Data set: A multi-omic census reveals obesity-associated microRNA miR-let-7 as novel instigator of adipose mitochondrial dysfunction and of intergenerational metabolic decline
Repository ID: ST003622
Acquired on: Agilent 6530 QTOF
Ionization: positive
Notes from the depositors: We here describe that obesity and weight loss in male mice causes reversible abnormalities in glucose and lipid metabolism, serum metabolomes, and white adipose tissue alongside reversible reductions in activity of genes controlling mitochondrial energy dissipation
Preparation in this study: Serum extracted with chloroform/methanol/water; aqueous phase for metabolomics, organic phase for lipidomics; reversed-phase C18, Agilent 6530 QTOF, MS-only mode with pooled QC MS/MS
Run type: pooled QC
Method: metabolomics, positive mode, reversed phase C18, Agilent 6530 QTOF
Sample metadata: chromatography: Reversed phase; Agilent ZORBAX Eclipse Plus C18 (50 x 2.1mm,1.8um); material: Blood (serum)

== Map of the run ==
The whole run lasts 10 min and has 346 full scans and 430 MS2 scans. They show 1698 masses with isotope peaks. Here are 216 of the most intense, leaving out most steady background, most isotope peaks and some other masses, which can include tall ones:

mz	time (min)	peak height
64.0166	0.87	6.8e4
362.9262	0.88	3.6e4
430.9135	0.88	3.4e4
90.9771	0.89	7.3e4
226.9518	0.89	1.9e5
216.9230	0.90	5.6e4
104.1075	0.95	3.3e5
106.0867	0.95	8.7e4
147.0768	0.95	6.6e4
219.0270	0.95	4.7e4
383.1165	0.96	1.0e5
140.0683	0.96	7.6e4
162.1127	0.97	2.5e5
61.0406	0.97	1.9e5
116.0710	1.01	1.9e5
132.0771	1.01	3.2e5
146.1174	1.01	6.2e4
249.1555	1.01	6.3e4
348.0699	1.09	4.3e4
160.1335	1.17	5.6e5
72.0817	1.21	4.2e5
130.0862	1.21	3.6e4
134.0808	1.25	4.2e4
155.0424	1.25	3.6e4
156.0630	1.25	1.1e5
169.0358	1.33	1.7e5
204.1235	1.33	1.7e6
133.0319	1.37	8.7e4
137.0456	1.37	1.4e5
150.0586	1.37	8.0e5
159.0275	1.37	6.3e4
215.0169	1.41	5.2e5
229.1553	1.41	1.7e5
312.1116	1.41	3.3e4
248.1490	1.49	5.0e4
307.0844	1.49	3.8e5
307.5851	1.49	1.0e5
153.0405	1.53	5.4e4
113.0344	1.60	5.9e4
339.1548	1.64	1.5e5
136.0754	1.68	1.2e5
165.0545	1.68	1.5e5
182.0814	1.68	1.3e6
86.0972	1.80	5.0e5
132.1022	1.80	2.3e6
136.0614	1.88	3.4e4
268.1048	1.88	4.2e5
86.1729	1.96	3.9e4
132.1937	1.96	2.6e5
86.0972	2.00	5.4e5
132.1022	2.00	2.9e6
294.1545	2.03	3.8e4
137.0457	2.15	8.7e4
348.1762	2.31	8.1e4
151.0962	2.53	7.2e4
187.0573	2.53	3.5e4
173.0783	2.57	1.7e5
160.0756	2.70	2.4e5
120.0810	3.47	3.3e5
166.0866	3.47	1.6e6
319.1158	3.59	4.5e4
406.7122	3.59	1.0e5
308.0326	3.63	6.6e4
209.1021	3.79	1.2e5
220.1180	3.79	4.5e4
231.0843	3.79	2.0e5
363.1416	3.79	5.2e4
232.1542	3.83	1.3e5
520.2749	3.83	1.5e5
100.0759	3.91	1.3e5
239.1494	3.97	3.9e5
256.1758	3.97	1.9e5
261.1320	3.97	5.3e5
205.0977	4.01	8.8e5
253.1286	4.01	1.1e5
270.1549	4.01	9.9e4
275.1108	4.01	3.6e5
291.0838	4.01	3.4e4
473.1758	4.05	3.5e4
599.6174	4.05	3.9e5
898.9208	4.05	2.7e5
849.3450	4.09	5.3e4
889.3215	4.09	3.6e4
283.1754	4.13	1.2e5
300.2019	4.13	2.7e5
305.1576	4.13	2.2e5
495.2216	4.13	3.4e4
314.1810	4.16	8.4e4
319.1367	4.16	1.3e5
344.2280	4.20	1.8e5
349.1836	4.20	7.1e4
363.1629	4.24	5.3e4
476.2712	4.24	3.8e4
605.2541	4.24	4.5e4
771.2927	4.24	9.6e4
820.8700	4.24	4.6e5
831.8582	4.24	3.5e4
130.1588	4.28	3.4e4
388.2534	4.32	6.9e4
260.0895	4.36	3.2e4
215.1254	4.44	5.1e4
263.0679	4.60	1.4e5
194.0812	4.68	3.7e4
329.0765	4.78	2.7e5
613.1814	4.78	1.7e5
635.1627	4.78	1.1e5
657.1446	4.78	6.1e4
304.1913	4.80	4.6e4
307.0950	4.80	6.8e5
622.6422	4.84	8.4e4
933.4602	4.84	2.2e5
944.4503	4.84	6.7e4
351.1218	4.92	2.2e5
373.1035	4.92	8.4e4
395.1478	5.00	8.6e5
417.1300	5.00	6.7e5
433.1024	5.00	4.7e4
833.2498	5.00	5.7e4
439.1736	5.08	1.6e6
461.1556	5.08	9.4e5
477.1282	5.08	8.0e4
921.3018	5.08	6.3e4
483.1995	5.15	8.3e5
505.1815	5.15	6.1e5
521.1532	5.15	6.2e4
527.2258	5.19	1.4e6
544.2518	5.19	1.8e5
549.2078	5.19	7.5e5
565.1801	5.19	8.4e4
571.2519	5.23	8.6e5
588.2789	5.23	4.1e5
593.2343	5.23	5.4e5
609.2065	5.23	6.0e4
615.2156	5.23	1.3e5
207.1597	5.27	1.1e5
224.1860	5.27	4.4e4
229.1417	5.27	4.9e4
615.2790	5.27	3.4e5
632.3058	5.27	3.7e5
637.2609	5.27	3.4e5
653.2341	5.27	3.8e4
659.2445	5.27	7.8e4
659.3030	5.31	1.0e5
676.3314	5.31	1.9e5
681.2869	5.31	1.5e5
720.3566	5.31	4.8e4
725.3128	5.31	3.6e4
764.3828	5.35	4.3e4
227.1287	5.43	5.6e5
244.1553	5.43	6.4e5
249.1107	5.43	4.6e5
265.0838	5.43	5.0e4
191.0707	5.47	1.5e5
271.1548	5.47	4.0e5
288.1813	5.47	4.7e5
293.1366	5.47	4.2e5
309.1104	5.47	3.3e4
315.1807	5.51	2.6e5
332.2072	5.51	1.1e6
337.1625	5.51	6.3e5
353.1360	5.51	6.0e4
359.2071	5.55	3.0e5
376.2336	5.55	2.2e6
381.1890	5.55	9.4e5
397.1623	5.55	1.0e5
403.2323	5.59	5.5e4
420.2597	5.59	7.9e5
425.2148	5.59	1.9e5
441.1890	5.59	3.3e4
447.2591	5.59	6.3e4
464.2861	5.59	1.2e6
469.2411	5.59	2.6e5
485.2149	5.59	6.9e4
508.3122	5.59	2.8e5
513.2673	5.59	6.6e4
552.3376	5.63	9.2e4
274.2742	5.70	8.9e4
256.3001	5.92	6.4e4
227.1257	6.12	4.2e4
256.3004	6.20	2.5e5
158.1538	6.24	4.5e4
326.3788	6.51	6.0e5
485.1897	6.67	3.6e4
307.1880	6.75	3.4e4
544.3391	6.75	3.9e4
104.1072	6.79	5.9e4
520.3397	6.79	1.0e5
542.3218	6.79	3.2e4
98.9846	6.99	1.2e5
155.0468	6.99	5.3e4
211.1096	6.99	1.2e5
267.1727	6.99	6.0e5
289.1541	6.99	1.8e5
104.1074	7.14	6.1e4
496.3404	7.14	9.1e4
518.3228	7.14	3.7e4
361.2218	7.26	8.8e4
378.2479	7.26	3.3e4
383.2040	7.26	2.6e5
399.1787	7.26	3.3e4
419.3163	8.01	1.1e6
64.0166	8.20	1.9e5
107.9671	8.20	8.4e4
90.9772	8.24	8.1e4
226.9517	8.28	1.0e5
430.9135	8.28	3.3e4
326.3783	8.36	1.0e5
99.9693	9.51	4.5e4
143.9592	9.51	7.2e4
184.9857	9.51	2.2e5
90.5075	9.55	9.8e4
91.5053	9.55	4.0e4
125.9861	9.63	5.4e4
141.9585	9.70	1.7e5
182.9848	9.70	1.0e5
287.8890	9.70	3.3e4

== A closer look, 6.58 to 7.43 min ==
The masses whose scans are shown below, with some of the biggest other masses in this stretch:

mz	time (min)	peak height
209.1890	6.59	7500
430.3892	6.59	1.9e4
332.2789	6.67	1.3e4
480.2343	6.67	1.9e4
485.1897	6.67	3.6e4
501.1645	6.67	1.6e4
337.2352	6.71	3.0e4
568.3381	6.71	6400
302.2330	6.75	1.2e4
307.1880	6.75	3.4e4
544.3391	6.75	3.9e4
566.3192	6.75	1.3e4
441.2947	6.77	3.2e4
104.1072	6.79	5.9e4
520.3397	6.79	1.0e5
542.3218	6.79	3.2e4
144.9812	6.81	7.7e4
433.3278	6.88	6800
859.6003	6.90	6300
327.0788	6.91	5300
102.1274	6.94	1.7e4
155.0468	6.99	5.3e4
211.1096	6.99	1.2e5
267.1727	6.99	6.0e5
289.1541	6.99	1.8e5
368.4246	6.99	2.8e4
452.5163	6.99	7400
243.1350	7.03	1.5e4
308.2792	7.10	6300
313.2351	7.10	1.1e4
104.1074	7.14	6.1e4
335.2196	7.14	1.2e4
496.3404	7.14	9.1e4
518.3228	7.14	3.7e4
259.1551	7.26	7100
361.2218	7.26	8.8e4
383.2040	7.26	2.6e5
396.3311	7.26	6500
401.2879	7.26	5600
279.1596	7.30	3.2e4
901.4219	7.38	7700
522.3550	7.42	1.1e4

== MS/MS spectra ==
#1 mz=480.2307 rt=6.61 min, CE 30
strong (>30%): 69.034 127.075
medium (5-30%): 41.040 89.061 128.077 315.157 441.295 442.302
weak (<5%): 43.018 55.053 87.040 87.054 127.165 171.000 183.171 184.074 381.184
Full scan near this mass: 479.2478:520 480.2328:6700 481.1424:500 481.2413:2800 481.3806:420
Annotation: Small ions: 89.061 C4H9O2+, 41.040 C3H5+.

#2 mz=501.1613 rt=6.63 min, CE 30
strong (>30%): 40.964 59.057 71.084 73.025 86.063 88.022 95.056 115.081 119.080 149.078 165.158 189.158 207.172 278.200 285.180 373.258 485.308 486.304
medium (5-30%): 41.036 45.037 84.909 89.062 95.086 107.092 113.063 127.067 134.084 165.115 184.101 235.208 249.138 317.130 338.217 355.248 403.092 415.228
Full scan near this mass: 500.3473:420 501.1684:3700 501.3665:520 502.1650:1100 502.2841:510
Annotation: Small ions: 95.086 C7H11+, 71.084 C5H11+.

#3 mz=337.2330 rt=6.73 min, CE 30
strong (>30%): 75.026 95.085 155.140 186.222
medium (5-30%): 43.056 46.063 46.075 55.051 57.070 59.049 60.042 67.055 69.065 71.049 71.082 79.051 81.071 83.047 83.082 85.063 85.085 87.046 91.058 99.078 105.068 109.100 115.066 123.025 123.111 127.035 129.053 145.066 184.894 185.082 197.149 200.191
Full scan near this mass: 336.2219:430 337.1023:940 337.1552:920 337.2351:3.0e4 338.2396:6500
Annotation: Ion formula probably C20H33O4+. The call may need more than this one scan. Much of the strong signal is not assigned to this ion.

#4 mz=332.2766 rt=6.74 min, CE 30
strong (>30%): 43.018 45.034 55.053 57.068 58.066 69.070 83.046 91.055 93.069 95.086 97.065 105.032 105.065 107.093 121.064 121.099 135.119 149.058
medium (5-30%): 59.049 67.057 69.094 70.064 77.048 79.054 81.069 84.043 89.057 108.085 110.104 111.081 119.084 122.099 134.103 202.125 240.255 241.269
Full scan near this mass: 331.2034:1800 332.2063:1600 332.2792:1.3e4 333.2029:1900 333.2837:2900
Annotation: Ion formula probably C18H38NO4+. The call may need more than this one scan.

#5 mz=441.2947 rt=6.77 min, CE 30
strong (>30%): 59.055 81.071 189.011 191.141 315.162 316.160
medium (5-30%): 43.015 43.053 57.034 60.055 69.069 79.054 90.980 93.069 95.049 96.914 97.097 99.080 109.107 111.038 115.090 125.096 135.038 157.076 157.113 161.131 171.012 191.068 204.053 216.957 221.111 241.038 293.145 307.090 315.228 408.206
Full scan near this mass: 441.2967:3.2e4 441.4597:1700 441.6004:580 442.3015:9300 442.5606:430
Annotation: Small ions: 81.071 C6H9+, 79.054 C6H7+, 69.069 C5H9+, 57.034 C3H5O+.

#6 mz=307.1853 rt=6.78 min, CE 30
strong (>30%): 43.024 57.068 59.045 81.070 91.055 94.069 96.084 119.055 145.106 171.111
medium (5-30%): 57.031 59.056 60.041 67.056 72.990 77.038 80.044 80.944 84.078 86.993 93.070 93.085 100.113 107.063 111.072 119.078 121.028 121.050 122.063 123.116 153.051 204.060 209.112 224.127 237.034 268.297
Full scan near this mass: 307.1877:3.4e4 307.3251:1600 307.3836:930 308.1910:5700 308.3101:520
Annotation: Ion formula probably C16H28NaO4+. This ion alone may not settle the call. Much of the strong signal is not assigned to this ion.

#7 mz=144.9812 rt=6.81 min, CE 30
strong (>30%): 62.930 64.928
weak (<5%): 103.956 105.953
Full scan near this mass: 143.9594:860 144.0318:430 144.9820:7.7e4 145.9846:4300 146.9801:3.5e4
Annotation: Likely inorganic or metal-containing ion.

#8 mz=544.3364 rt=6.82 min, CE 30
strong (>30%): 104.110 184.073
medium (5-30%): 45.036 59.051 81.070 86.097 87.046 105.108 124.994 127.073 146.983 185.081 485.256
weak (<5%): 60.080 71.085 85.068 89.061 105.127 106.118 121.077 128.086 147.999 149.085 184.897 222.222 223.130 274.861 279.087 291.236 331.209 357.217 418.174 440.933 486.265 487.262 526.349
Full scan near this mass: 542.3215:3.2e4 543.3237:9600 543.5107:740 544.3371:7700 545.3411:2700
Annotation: A weak lead: LPC 20:4, C28H50NO7P, [M+H]+.
Peak assignments: 185.081 = C9H13O4+; 184.073 = C5H15NO4P+; 86.097 = C5H12N+; 81.070 = C6H9+; 71.085 = C5H11+; 60.080 = C3H10N+

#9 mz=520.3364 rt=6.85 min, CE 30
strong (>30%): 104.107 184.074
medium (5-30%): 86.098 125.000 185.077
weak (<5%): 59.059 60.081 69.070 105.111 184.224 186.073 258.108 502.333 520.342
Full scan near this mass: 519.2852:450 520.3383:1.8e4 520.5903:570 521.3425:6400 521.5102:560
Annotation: Fragments are those of a lysophosphatidylcholine. Mass fits LPC 18:2, C26H50NO7P, as [M+H]+.
Peak assignments: 520.342 = precursor; 184.074 = C5H15NO4P+; 125.000 = C2H6O4P+; 104.107 = C5H14NO+; 86.098 = C5H12N+

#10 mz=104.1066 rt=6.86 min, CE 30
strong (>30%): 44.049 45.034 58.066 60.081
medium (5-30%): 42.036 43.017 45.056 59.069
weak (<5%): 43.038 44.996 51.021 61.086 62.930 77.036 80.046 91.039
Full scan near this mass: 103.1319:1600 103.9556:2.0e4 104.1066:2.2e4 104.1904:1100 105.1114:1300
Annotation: Comes out with scan 9, which has this ion among its fragments, so it may be a piece formed before the scan. Going by this scan only: Choline, C5H14NO, [M]+, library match (level 2). SMILES C[N+](C)(C)CCO. Belongs to Organonitrogen compounds.
Peak assignments: 60.081 = C3H10N+ protonated trimethylamine; 58.066 = C3H8N+ dimethyliminium; 45.034 = C2H5O+ loss of C3H9N; 44.049 = C2H6N+ loss of C3H8O; 43.017 = C2H3O+

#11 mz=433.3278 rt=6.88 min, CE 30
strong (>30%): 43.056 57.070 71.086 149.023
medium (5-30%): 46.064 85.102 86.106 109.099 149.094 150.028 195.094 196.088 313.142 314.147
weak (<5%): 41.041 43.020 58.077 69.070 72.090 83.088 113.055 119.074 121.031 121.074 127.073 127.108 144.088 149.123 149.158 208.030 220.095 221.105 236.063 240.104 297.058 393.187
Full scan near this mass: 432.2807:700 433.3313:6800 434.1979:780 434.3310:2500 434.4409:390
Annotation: Ion formula probably C27H45O4+. The call may need more than this one scan.
Peak assignments: 149.023 = C8H5O3+; 85.102 = C6H13+; 71.086 = C5H11+; 69.070 = C5H9+; 57.070 = C4H9+

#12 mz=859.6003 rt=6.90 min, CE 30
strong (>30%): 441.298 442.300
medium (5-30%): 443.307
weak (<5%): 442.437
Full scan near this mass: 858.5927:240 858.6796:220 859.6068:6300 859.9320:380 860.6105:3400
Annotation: Ion formula C52H84NaO8+; adduct and structure open. Class: Benzene and substituted derivatives.

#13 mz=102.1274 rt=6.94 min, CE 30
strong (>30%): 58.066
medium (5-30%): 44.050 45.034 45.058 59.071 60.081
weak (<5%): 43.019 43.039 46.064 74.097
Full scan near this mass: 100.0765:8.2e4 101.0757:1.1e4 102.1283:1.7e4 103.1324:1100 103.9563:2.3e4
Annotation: Ion formula probably C6H16N+. The call may need more than this one scan.
Peak assignments: 60.081 = C3H10N+ loss of C3H6; 58.066 = C3H8N+ loss of C3H8; 44.050 = C2H6N+ loss of C4H10
Structure candidates for C6H16N [M]+, most likely first: trimethyl(propyl)azanium, CCC[N+](C)(C)C: 37%; trimethyl(propan-2-yl)azanium, CC(C)[N+](C)(C)C: 4%; not listed: 59%

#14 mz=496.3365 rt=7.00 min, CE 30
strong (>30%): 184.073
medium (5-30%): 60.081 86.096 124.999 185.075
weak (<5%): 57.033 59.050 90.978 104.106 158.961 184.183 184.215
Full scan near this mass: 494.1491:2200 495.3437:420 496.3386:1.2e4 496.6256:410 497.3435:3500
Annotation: Level 3: LPC 16:0 | C24H50NO7P | [M+H]+.
Peak assignments: 184.073 = C5H15NO4P+; 124.999 = C2H6O4P+; 86.096 = C5H12N+; 60.081 = C3H10N+; 59.050 = C3H7O+

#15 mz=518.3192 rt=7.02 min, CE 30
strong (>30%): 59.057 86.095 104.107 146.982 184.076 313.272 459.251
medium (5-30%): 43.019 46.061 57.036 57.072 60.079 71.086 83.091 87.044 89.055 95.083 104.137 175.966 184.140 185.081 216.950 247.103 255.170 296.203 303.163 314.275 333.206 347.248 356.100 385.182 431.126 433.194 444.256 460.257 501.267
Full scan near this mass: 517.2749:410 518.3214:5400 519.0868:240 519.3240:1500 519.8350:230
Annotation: Elutes with scan 14, and the two masses fit one molecule, C24H50NO7P, as [M+H]+ there and [M+Na]+ here. That would make the ion C24H50NNaO7P+.
Peak assignments: 459.251 = C21H41NaO7P+ loss of C3H9N; 313.272 = C19H37O3+; 184.076 = C12H10NO+; 146.982 = C2H5NaO4P+; 104.107 = C5H14NO+; 87.044 = C4H7O2+; 71.086 = C5H11+; 43.019 = C2H3O+

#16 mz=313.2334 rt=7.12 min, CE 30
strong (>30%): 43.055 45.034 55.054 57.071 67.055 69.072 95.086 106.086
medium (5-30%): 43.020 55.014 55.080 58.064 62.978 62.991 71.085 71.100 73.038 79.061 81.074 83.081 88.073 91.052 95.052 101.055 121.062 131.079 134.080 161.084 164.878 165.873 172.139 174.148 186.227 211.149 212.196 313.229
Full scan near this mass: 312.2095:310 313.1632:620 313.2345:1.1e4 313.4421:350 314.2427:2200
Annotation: Small ions: 106.086 C4H12NO2+, 95.086 C7H11+, 71.085 C5H11+, 67.055 C5H7+, 57.071 C4H9+, 55.054 C4H7+, 45.034 C2H5O+, 43.055 C3H7+.

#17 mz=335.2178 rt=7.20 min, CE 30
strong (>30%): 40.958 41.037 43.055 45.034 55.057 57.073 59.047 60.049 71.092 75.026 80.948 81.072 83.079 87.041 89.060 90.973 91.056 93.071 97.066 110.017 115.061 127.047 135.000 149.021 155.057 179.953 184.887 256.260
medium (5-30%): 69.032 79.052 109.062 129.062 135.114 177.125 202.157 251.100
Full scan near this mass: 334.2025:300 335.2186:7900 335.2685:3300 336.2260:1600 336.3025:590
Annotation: Small ions: 93.071 C7H9+, 89.060 C4H9O2+, 45.034 C2H5O+, 43.055 C3H7+. Possible markers: 89.060 (polyethylene glycol unit).

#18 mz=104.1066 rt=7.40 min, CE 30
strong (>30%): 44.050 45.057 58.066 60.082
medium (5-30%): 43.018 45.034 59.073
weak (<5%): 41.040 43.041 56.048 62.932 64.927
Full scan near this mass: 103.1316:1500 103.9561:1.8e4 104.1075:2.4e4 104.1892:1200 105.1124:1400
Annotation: Ion formula probably C5H14NO+. Possibly formed in the source.
Peak assignments: 60.082 = C3H10N+ loss of C2H4O; 45.034 = C2H5O+ loss of C3H9N; 44.050 = C2H6N+ loss of C3H8O; 43.018 = C2H3O+

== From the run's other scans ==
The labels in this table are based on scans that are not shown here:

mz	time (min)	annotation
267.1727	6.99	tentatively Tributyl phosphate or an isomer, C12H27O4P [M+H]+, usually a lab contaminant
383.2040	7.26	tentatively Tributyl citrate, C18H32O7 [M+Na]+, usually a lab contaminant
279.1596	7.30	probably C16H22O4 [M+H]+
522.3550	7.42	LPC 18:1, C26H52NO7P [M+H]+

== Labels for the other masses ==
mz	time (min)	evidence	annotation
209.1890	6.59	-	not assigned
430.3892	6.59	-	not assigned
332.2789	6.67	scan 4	tentatively C18H38NO4+
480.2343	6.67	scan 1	not assigned
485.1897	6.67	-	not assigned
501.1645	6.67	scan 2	not assigned
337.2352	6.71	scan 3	tentatively C20H33O4+ (the spectrum may be mixed)
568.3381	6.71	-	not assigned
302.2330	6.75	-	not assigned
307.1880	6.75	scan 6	tentatively C16H28NaO4+ (the spectrum may be mixed)
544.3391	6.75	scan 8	tentatively LPC 20:4, C28H50NO7P [M+H]+
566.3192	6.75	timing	probably [M+Na]+ of the molecule that gives 544.3391 (tentatively LPC 20:4)
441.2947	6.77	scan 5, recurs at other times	not assigned (perhaps background, or a peak's tail)
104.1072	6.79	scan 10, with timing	putatively Choline, C5H14NO [M]+, though it may just be an in-source fragment of the molecule that gives 520.3397 (LPC 18:2)
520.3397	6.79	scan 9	LPC 18:2, C26H50NO7P [M+H]+
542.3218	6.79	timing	probably [M+Na]+ of the molecule that gives 520.3397 (LPC 18:2)
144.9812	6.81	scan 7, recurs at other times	probably an inorganic or metal-containing ion (perhaps background, or a peak's tail)
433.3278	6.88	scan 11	tentatively C27H45O4+
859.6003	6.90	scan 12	C52H84NaO8+
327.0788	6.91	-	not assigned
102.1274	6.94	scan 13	tentatively C6H16N+
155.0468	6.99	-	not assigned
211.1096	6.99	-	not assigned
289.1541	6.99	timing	probably [M+Na]+ of the molecule that gives 267.1727 (tentatively Tributyl phosphate or an isomer), usually a lab contaminant
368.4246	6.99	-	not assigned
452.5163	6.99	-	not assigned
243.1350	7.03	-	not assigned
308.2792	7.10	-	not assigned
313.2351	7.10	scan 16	not assigned
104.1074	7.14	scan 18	tentatively C5H14NO+
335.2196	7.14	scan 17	not assigned
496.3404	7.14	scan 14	LPC 16:0, C24H50NO7P [M+H]+
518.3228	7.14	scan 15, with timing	probably [M+Na]+ of the molecule that gives 496.3404 (LPC 16:0)
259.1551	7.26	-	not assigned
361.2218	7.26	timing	probably [M+H]+ of the molecule that gives 383.2040 (tentatively Tributyl citrate), usually a lab contaminant
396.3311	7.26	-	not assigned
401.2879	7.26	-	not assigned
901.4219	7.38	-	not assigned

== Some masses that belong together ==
- At 6.75 min, 2 masses probably come from one molecule, tentatively LPC 20:4 (C28H50NO7P): 544.3391 [M+H]+ and 566.3192 [M+Na]+.
- At 6.79 min, 2 masses probably come from one molecule, LPC 18:2 (C26H50NO7P): 520.3397 [M+H]+ and 542.3218 [M+Na]+.
- At 6.99 min, 2 masses probably come from one molecule, tentatively Tributyl phosphate or an isomer (C12H27O4P), usually a lab contaminant: 267.1727 [M+H]+ and 289.1541 [M+Na]+.
- At 7.14 min, 2 masses probably come from one molecule, LPC 16:0 (C24H50NO7P): 496.3404 [M+H]+ and 518.3228 [M+Na]+.
- At 7.26 min, 2 masses probably come from one molecule, tentatively Tributyl citrate (C18H32O7), usually a lab contaminant: 383.2040 [M+Na]+ and 361.2218 [M+H]+.